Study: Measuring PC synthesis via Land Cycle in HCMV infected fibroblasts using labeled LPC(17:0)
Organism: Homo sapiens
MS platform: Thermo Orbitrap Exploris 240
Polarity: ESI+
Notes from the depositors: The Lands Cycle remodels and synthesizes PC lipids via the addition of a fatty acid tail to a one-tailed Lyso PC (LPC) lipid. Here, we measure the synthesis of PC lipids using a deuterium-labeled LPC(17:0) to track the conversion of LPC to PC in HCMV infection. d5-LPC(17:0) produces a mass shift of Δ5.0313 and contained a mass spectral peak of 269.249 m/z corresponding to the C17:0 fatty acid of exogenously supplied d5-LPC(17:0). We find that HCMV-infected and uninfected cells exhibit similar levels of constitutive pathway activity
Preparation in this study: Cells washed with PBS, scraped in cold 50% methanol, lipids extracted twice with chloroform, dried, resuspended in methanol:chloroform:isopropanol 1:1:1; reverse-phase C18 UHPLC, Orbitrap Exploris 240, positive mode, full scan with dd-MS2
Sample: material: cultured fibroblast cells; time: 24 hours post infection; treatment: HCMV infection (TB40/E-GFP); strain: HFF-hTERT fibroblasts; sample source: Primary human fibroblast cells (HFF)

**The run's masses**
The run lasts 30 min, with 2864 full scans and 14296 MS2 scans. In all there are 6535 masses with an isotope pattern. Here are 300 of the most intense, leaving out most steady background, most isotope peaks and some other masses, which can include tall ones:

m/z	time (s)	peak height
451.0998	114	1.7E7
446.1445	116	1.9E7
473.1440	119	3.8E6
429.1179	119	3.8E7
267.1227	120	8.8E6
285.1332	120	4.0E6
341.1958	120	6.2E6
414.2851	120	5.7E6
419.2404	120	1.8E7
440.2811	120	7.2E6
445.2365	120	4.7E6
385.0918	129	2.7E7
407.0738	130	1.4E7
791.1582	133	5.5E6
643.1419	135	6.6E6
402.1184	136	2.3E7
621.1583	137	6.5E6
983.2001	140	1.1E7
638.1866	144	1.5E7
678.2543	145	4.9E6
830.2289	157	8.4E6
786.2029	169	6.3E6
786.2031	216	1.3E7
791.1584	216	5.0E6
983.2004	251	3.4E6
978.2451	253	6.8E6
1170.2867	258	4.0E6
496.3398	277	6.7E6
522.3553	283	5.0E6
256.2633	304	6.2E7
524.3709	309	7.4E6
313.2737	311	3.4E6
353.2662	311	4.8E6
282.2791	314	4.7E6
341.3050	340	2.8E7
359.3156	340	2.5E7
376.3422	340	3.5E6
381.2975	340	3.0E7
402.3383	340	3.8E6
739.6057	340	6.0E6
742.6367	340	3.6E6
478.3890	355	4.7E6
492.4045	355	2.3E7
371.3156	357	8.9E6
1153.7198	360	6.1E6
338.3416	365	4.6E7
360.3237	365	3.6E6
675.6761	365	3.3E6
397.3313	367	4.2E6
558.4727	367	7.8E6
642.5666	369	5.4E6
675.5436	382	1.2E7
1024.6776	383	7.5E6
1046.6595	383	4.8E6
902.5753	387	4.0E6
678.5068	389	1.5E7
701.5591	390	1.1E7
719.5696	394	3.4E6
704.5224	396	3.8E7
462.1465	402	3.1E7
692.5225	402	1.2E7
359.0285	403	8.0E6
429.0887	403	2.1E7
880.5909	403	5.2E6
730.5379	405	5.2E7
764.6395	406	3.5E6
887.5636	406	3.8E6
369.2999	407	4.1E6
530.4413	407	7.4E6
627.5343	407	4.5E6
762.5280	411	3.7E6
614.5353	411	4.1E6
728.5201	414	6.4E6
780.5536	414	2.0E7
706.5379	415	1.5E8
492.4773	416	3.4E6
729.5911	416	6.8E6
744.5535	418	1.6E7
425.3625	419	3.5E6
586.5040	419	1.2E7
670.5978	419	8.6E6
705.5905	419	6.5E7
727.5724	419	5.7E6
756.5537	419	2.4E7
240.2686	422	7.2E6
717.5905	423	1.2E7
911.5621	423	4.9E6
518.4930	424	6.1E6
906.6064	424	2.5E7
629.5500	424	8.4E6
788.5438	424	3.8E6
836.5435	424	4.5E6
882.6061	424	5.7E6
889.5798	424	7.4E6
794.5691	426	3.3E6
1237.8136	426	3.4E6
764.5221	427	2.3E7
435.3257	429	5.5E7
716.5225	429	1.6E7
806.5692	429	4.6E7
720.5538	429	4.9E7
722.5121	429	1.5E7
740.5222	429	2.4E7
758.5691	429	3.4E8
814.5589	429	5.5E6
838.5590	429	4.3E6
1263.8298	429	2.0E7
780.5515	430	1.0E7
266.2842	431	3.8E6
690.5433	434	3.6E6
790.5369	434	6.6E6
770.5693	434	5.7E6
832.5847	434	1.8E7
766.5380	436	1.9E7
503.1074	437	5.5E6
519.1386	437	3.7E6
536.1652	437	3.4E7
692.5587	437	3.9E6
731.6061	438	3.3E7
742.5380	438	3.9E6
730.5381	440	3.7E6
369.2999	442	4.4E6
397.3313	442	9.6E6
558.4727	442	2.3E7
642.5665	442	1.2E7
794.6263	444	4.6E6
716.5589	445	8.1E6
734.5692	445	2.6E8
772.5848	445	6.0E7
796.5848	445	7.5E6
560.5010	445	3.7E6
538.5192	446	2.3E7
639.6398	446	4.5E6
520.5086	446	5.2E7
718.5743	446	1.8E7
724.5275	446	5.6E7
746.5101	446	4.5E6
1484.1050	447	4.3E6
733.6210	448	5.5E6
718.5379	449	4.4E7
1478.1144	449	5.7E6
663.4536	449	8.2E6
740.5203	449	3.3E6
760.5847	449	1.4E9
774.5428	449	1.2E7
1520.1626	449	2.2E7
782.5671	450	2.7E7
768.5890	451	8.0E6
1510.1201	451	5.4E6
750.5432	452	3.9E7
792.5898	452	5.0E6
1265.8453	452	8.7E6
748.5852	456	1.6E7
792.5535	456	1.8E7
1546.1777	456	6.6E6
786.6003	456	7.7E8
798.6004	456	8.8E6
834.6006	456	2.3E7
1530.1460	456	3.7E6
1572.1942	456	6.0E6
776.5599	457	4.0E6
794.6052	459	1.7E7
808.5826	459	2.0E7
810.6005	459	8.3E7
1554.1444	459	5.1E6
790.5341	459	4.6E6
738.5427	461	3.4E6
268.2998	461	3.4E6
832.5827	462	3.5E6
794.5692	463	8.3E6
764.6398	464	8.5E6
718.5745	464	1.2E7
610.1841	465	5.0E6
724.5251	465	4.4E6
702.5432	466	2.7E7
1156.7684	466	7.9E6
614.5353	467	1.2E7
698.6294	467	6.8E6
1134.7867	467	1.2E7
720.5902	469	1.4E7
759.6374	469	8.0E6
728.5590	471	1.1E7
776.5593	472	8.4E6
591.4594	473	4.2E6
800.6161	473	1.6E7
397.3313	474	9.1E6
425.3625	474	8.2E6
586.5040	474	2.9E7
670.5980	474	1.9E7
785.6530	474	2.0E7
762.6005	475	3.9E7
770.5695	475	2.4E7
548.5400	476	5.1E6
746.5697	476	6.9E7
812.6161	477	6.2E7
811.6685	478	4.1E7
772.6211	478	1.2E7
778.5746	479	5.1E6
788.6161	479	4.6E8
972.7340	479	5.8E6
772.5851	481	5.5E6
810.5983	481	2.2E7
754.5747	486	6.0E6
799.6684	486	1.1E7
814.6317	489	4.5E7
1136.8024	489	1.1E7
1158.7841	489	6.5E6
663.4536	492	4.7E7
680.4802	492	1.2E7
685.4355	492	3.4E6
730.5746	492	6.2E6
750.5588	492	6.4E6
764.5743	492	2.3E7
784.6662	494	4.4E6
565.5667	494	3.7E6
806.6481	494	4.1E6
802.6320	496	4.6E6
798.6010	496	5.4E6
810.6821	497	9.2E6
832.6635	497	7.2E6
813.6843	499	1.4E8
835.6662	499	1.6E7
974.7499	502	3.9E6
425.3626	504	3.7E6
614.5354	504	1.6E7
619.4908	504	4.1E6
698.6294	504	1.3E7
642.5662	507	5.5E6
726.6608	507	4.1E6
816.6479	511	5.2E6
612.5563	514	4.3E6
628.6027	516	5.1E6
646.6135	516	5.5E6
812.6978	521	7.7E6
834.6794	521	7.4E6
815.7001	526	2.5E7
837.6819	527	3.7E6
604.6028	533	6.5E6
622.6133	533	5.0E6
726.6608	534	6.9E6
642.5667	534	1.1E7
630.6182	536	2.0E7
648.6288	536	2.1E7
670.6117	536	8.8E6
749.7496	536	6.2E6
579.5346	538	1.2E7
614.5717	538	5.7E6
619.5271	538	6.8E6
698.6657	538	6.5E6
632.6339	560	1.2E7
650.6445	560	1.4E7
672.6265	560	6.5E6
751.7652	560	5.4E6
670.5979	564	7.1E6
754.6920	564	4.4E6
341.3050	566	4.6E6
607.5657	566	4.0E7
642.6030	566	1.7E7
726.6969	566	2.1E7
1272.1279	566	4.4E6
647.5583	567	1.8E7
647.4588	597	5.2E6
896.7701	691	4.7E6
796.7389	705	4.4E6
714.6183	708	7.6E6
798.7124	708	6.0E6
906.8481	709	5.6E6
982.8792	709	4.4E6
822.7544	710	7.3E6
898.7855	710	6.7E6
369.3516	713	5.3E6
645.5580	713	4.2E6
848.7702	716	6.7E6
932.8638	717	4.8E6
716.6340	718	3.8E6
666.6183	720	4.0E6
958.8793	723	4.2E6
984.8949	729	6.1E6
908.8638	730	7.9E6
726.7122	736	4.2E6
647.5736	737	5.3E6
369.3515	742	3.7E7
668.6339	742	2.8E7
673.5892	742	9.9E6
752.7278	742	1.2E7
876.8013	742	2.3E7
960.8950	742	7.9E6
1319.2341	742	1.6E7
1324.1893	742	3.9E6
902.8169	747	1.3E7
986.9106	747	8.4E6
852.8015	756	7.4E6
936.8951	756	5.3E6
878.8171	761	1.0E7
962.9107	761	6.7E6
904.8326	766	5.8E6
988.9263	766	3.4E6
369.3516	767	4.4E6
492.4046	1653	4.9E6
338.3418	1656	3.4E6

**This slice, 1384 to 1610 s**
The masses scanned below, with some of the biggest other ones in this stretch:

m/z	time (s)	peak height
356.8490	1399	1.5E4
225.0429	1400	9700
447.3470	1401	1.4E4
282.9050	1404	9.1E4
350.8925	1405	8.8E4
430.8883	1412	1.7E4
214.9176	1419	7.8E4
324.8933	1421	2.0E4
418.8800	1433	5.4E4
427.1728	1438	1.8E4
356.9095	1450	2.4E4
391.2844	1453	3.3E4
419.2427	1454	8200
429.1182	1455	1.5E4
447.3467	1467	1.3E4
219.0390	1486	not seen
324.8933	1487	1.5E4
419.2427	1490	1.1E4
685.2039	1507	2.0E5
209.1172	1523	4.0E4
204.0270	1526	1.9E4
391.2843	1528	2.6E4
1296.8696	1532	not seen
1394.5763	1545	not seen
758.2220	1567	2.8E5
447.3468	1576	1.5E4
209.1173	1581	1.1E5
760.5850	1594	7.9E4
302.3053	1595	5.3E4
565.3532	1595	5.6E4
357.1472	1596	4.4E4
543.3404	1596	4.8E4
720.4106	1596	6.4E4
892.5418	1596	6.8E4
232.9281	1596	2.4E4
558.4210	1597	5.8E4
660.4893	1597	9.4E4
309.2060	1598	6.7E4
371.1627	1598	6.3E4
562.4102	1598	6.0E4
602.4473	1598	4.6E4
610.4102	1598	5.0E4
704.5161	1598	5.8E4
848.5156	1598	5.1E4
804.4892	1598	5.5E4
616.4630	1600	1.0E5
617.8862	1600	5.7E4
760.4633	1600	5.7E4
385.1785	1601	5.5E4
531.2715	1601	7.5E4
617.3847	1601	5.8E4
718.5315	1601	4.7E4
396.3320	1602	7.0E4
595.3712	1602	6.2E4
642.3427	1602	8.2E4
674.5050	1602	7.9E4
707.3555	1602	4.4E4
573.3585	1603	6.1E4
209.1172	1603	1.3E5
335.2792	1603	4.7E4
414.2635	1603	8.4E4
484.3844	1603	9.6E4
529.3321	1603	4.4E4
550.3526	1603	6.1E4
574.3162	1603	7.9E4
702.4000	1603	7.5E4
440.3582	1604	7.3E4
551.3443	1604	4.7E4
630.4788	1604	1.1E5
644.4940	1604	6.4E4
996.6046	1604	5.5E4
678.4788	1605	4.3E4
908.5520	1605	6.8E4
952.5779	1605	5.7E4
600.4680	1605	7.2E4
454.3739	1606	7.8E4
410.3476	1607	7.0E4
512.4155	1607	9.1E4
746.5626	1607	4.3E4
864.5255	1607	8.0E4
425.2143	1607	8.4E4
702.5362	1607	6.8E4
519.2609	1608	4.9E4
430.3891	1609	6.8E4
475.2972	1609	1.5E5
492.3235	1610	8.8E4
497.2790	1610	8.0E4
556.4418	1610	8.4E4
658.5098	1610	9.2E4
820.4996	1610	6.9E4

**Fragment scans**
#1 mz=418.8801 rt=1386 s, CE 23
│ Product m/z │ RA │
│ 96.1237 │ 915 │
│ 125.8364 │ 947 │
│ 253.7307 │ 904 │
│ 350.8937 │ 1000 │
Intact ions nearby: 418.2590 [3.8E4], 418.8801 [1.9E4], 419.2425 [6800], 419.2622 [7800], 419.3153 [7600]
Reads as inorganic or metal-containing ion. (p = 0.65) The spectrum may be mixed.

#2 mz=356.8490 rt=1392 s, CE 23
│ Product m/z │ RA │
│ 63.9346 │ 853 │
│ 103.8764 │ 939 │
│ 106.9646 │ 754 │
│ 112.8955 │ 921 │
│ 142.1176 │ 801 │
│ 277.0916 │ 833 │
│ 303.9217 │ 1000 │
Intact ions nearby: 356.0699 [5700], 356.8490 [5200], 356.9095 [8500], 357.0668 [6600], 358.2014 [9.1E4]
Reads as inorganic or metal-containing ion. (p = 0.65) The spectrum may be mixed.

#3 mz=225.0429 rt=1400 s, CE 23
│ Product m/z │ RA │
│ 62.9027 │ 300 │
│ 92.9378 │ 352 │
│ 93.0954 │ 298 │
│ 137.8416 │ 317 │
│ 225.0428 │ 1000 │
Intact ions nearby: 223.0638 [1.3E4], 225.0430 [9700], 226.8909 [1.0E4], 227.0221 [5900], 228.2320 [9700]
Reads as inorganic or metal-containing ion. (p = 0.65)

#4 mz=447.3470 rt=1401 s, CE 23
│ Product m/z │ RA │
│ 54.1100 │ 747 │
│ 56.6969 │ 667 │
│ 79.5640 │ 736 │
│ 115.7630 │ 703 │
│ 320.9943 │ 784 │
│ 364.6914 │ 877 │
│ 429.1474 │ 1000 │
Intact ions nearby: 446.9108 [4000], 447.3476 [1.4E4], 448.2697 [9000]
Ion formula probably C28H47O4+. Much of the strong signal is not assigned to this ion.

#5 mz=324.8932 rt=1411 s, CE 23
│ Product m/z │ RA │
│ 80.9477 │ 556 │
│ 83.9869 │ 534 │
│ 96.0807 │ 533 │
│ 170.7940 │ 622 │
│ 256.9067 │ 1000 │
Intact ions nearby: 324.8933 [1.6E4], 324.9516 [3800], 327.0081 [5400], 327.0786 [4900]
Reads as inorganic or metal-containing ion. (p = 0.65)

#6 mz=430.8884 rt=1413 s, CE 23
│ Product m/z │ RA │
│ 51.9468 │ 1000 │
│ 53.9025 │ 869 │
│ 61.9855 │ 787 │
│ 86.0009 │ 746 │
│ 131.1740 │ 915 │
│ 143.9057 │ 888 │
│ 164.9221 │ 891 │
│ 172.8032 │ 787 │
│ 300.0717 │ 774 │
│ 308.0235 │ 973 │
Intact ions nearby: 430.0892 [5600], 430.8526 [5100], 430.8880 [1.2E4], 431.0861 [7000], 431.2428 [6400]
Reads as inorganic or metal-containing ion. (p = 0.65) The spectrum may be mixed.

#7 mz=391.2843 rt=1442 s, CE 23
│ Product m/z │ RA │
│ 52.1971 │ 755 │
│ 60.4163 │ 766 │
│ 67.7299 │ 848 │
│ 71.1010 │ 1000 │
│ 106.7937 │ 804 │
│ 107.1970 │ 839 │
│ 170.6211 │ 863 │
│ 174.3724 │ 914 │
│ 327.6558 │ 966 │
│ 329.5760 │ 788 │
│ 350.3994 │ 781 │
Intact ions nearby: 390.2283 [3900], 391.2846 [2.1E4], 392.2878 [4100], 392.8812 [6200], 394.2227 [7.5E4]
Ion formula probably C24H39O4+. Much of the strong signal is not assigned to this ion.

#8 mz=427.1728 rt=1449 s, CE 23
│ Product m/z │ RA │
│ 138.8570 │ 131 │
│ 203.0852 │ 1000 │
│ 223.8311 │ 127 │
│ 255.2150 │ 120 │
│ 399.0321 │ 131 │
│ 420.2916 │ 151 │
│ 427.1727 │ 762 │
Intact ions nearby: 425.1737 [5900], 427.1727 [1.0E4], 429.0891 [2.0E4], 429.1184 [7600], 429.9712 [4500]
Ranked ion formulas (unconfirmed): C17H32O10P+, score 0.11. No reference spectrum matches.

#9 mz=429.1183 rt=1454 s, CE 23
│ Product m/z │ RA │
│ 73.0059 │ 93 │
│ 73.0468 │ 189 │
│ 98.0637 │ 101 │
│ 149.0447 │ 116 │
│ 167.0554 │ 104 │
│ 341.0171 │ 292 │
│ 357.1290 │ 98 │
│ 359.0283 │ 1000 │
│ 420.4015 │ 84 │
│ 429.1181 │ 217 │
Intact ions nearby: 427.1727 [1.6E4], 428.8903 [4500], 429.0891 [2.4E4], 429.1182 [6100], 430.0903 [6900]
Reads as siloxane background ion. A better scan would help confirm this. (p = 0.93) The spectrum may be mixed.

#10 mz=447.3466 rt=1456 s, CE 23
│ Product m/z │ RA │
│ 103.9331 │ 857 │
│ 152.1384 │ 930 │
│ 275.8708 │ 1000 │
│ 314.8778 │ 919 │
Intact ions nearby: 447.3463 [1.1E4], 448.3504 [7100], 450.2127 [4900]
Ion formula probably C28H47O4+. Much of the strong signal is not assigned to this ion.

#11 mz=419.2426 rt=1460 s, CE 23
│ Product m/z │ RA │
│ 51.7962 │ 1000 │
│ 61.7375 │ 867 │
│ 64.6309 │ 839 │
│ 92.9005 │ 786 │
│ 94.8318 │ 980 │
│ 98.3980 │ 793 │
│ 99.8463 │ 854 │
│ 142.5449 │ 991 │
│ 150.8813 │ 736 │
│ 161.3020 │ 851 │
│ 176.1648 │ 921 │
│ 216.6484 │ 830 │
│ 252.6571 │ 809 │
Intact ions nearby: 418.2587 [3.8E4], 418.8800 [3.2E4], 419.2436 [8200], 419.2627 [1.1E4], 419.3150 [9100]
Ion formula probably C24H35O6+. This ion alone may not settle the call. Much of the strong signal is not assigned to this ion. The spectrum may be mixed.

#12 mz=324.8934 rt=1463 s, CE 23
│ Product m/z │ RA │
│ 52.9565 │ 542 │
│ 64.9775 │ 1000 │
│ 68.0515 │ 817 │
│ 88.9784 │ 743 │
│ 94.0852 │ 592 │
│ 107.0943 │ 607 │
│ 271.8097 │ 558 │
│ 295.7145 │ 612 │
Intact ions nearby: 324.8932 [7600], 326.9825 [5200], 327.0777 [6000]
Reads as inorganic or metal-containing ion. (p = 0.65)

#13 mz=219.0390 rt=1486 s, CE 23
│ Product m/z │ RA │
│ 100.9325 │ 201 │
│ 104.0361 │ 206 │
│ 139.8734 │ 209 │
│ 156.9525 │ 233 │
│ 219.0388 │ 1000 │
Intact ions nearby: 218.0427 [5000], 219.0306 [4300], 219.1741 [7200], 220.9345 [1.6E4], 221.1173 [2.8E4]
Reads as inorganic or metal-containing ion. (p = 0.65)

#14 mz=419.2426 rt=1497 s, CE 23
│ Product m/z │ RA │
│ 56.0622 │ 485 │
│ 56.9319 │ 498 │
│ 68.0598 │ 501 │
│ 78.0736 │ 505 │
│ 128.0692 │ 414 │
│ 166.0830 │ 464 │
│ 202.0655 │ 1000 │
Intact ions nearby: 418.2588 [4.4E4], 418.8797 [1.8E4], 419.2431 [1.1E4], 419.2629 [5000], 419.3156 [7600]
Ion formula probably C24H35O6+. This ion alone may not settle the call. Much of the strong signal is not assigned to this ion. The spectrum may be mixed.

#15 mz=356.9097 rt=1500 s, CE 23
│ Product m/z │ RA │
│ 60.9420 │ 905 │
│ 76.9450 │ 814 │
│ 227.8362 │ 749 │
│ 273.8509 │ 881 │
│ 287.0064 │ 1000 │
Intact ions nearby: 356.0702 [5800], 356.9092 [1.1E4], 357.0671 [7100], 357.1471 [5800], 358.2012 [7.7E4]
Reads as inorganic or metal-containing ion. (p = 0.65) The spectrum may be mixed.

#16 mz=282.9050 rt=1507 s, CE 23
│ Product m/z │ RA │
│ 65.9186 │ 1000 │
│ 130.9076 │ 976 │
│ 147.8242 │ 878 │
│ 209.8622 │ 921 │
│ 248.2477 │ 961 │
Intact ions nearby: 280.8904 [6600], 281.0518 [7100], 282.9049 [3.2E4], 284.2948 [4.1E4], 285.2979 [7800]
Reads as inorganic or metal-containing ion. (p = 0.65)

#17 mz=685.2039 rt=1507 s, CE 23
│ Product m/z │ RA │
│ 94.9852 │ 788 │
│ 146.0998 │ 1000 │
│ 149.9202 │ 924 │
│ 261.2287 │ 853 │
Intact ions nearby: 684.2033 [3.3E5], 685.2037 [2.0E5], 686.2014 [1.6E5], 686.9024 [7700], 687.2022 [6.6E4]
Reads as siloxane background ion. A better scan would help confirm this. (p = 0.93)

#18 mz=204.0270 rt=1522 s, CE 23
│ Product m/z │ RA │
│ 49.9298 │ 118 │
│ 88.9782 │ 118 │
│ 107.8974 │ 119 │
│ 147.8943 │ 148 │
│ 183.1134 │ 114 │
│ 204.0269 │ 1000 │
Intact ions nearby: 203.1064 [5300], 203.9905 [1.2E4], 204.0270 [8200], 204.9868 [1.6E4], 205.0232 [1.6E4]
Reads as inorganic or metal-containing ion. (p = 0.65) The spectrum may be mixed.

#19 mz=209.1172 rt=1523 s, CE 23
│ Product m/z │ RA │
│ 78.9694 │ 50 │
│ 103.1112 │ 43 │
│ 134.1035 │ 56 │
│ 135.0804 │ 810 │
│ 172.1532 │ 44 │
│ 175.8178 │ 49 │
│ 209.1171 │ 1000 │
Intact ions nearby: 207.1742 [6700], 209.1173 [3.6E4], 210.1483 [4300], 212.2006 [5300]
The ion is C12H17O3+. (p = 0.97).
Peak formulas, by exact mass:
- 135.0804 C9H11O+ loss of C3H6O2
- 209.1171 C12H17O3+ precursor

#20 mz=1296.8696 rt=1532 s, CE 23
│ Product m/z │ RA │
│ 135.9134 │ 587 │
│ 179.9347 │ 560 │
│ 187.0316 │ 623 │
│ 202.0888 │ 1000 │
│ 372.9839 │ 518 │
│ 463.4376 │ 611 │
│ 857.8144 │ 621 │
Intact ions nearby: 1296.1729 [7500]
Ion formula probably C66H119KN11O12+. This ion alone may not settle the call. (p = 0.54)

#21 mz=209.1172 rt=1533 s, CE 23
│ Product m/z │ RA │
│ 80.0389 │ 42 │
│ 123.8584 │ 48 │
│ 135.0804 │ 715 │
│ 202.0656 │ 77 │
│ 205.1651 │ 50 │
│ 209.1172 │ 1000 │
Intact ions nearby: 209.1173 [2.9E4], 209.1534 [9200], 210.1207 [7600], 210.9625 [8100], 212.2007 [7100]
The ion is C12H17O3+. (p = 0.98).
Peak formulas, by exact mass:
- 135.0804 C9H11O+ loss of C3H6O2
- 209.1172 C12H17O3+ precursor

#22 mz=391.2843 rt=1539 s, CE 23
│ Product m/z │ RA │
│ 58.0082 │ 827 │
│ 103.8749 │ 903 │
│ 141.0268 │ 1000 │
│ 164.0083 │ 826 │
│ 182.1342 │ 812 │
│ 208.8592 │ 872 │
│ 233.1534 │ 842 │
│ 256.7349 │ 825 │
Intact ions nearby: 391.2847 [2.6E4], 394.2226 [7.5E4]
Ion formula probably C24H39O4+. Much of the strong signal is not assigned to this ion.

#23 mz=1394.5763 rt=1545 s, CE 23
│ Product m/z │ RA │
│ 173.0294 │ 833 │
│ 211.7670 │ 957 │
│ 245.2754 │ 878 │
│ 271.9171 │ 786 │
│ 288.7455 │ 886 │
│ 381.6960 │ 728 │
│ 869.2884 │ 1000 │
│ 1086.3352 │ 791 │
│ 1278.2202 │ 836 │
Ion formula probably C63H88N13O19S2+. Much of the strong signal is not assigned to this ion.

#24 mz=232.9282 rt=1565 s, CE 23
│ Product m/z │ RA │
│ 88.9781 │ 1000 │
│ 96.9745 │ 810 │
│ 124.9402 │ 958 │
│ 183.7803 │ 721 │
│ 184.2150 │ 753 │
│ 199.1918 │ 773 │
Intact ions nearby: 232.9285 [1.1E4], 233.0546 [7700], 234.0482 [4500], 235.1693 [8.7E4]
Reads as inorganic or metal-containing ion. (p = 0.65)

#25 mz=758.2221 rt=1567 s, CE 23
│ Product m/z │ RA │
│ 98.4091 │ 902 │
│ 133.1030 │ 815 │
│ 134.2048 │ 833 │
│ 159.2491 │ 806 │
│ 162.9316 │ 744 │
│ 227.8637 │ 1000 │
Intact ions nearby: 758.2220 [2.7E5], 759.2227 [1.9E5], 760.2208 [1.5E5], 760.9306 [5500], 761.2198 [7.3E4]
Reads as siloxane background ion. A better scan would help confirm this. (p = 0.93)

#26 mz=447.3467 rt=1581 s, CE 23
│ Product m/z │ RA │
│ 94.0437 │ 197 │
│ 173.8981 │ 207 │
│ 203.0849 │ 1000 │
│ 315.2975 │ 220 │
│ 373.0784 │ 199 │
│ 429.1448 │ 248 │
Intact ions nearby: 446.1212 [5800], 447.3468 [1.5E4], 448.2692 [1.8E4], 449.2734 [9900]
Ion formula probably C28H47O4+. Much of the strong signal is not assigned to this ion.

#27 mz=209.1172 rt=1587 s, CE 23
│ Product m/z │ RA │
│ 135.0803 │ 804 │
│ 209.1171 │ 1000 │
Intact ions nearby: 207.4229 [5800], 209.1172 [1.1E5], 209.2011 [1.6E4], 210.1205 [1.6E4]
The ion is C12H17O3+. (p = 0.96).
Peak formulas, by exact mass:
- 135.0803 C9H11O+ loss of C3H6O2
- 209.1171 C12H17O3+ precursor

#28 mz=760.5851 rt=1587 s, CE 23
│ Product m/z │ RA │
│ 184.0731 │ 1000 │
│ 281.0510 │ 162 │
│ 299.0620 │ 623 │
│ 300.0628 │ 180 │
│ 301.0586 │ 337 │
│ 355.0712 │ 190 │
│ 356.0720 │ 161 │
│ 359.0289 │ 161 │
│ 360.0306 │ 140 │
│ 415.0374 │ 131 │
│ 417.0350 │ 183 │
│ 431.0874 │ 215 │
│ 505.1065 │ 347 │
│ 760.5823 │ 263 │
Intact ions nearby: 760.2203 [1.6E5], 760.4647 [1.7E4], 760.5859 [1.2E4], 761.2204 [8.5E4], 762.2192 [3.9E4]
Formula: undetermined. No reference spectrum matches. The spectrum may be mixed.

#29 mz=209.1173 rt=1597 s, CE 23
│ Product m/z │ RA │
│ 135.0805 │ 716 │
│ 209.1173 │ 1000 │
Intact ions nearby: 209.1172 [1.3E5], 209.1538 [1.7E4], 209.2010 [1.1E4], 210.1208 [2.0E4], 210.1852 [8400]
The ion is C12H17O3+. (p = 0.97).
Peak formulas, by exact mass:
- 135.0805 C9H11O+ loss of C3H6O2
- 209.1173 C12H17O3+ precursor

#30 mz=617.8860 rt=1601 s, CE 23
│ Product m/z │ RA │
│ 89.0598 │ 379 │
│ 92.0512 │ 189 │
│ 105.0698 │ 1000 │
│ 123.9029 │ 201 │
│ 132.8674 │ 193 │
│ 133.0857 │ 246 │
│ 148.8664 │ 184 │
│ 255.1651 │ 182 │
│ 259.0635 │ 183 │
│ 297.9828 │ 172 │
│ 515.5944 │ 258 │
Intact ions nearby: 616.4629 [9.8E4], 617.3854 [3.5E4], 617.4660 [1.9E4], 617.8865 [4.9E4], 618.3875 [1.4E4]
Formula: undetermined. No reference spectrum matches. The spectrum may be mixed.

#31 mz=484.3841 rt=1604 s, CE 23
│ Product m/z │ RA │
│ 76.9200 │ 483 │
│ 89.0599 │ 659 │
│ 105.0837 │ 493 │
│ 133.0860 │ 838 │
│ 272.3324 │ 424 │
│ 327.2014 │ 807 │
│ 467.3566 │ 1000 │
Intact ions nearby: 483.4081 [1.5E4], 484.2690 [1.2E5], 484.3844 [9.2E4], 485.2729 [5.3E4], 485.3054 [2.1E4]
Likely formula C24H50O8 ([M+NH4]+, ion C24H54NO8+). (p = 0.96).
Chance of each structure for C24H50O8 [M+NH4]+:
- CCCCCCCCCCOCCOCCOCCOCCOCCOCCOCCO 0.48
- none of these 0.52
Peak formulas, by exact mass:
- 89.0599 C4H9O2+
- 133.0860 C6H13O3+
- 327.2014 C14H31O8+
- 467.3566 C24H51O8+ loss of NH3

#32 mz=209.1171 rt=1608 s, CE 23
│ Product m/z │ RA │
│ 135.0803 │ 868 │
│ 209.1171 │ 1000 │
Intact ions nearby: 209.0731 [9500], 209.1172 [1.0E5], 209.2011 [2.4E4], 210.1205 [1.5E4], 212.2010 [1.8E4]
The ion is C12H17O3+. (p = 0.98).
Peak formulas, by exact mass:
- 135.0803 C9H11O+ loss of C3H6O2
- 209.1171 C12H17O3+ precursor

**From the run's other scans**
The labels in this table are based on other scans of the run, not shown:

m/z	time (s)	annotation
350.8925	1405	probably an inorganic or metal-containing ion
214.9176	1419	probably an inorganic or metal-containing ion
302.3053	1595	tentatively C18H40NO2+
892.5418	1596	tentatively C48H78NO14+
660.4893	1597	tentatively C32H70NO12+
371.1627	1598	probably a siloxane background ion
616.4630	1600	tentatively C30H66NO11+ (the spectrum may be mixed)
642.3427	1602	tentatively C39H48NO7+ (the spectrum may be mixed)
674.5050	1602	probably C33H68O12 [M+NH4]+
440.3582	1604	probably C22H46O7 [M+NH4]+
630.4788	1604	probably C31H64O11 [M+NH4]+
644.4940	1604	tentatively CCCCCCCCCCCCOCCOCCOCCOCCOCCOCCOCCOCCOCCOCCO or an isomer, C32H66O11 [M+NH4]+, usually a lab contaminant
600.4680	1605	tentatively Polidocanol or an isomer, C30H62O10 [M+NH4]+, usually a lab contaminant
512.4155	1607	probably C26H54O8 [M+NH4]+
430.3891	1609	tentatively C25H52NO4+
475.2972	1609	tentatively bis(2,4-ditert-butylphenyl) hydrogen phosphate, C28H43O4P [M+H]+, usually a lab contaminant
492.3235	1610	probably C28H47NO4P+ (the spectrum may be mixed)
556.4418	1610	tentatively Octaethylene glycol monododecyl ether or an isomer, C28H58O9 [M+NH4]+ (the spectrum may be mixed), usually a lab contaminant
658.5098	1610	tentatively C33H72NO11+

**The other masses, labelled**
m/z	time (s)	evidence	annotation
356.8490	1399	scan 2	probably an inorganic or metal-containing ion
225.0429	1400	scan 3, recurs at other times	probably an inorganic or metal-containing ion (perhaps background, or a peak's tail)
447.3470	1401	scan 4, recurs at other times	tentatively C28H47O4+ (the spectrum may be mixed) (perhaps background, or a peak's tail)
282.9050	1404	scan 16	probably an inorganic or metal-containing ion
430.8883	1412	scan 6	probably an inorganic or metal-containing ion
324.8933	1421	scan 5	probably an inorganic or metal-containing ion
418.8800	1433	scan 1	probably an inorganic or metal-containing ion
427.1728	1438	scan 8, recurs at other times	unlabelled (perhaps background, or a peak's tail)
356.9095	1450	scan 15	probably an inorganic or metal-containing ion
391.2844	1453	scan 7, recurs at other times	tentatively C24H39O4+ (the spectrum may be mixed) (perhaps background, or a peak's tail)
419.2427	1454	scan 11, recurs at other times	tentatively C24H35O6+ (the spectrum may be mixed) (perhaps background, or a peak's tail)
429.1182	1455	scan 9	probably a siloxane background ion
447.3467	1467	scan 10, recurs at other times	tentatively C28H47O4+ (the spectrum may be mixed) (perhaps background, or a peak's tail)
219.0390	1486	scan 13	probably an inorganic or metal-containing ion (not in the survey scan, so doubtful)
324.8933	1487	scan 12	probably an inorganic or metal-containing ion
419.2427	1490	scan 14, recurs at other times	tentatively C24H35O6+ (the spectrum may be mixed) (perhaps background, or a peak's tail)
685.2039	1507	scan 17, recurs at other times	probably a siloxane background ion (perhaps background, or a peak's tail)
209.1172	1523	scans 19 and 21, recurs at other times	C12H17O3+ (perhaps background, or a peak's tail)
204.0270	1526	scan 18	probably an inorganic or metal-containing ion
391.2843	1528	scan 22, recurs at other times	tentatively C24H39O4+ (the spectrum may be mixed) (perhaps background, or a peak's tail)
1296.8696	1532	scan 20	tentatively C66H119KN11O12+ (not in the survey scan, so doubtful)
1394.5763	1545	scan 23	tentatively C63H88N13O19S2+ (the spectrum may be mixed) (not in the survey scan, so doubtful)
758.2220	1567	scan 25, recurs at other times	probably a siloxane background ion (perhaps background, or a peak's tail)
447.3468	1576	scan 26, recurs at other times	tentatively C28H47O4+ (the spectrum may be mixed) (perhaps background, or a peak's tail)
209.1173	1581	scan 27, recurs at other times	C12H17O3+ (perhaps background, or a peak's tail)
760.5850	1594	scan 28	unlabelled
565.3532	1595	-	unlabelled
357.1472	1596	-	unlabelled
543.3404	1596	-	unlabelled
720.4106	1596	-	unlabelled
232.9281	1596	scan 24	probably an inorganic or metal-containing ion
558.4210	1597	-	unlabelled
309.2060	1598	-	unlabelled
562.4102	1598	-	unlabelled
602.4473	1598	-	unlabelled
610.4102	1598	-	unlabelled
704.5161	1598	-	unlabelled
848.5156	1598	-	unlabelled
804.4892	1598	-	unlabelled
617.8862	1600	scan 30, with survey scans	probably an isotope peak of 617.3847
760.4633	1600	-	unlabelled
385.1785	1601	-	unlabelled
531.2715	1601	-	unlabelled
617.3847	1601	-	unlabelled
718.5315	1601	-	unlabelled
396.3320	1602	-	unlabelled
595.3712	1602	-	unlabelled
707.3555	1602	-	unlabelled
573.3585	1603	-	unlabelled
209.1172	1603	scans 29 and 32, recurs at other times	C12H17O3+ (perhaps background, or a peak's tail)
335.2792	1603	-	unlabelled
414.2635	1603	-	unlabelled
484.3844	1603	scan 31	probably C24H50O8 [M+NH4]+
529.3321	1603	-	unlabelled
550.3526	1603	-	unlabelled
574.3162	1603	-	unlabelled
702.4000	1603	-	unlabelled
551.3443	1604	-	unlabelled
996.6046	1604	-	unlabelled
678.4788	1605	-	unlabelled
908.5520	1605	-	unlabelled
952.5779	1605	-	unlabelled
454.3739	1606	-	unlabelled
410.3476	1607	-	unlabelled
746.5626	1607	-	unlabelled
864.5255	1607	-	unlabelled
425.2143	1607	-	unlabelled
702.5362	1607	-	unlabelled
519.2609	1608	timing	probably [M+2Na-H]+ of the molecule that gives 475.2972 (C28H43O4P), usually a lab contaminant
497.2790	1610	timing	probably [M+Na]+ of the molecule that gives 475.2972 (C28H43O4P), usually a lab contaminant
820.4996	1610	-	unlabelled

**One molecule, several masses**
- At 1609 s, 3 masses probably come from one molecule, tentatively bis(2,4-ditert-butylphenyl) hydrogen phosphate (C28H43O4P), usually a lab contaminant: 475.2972 [M+H]+, 497.2790 [M+Na]+ and 519.2609 [M+2Na-H]+.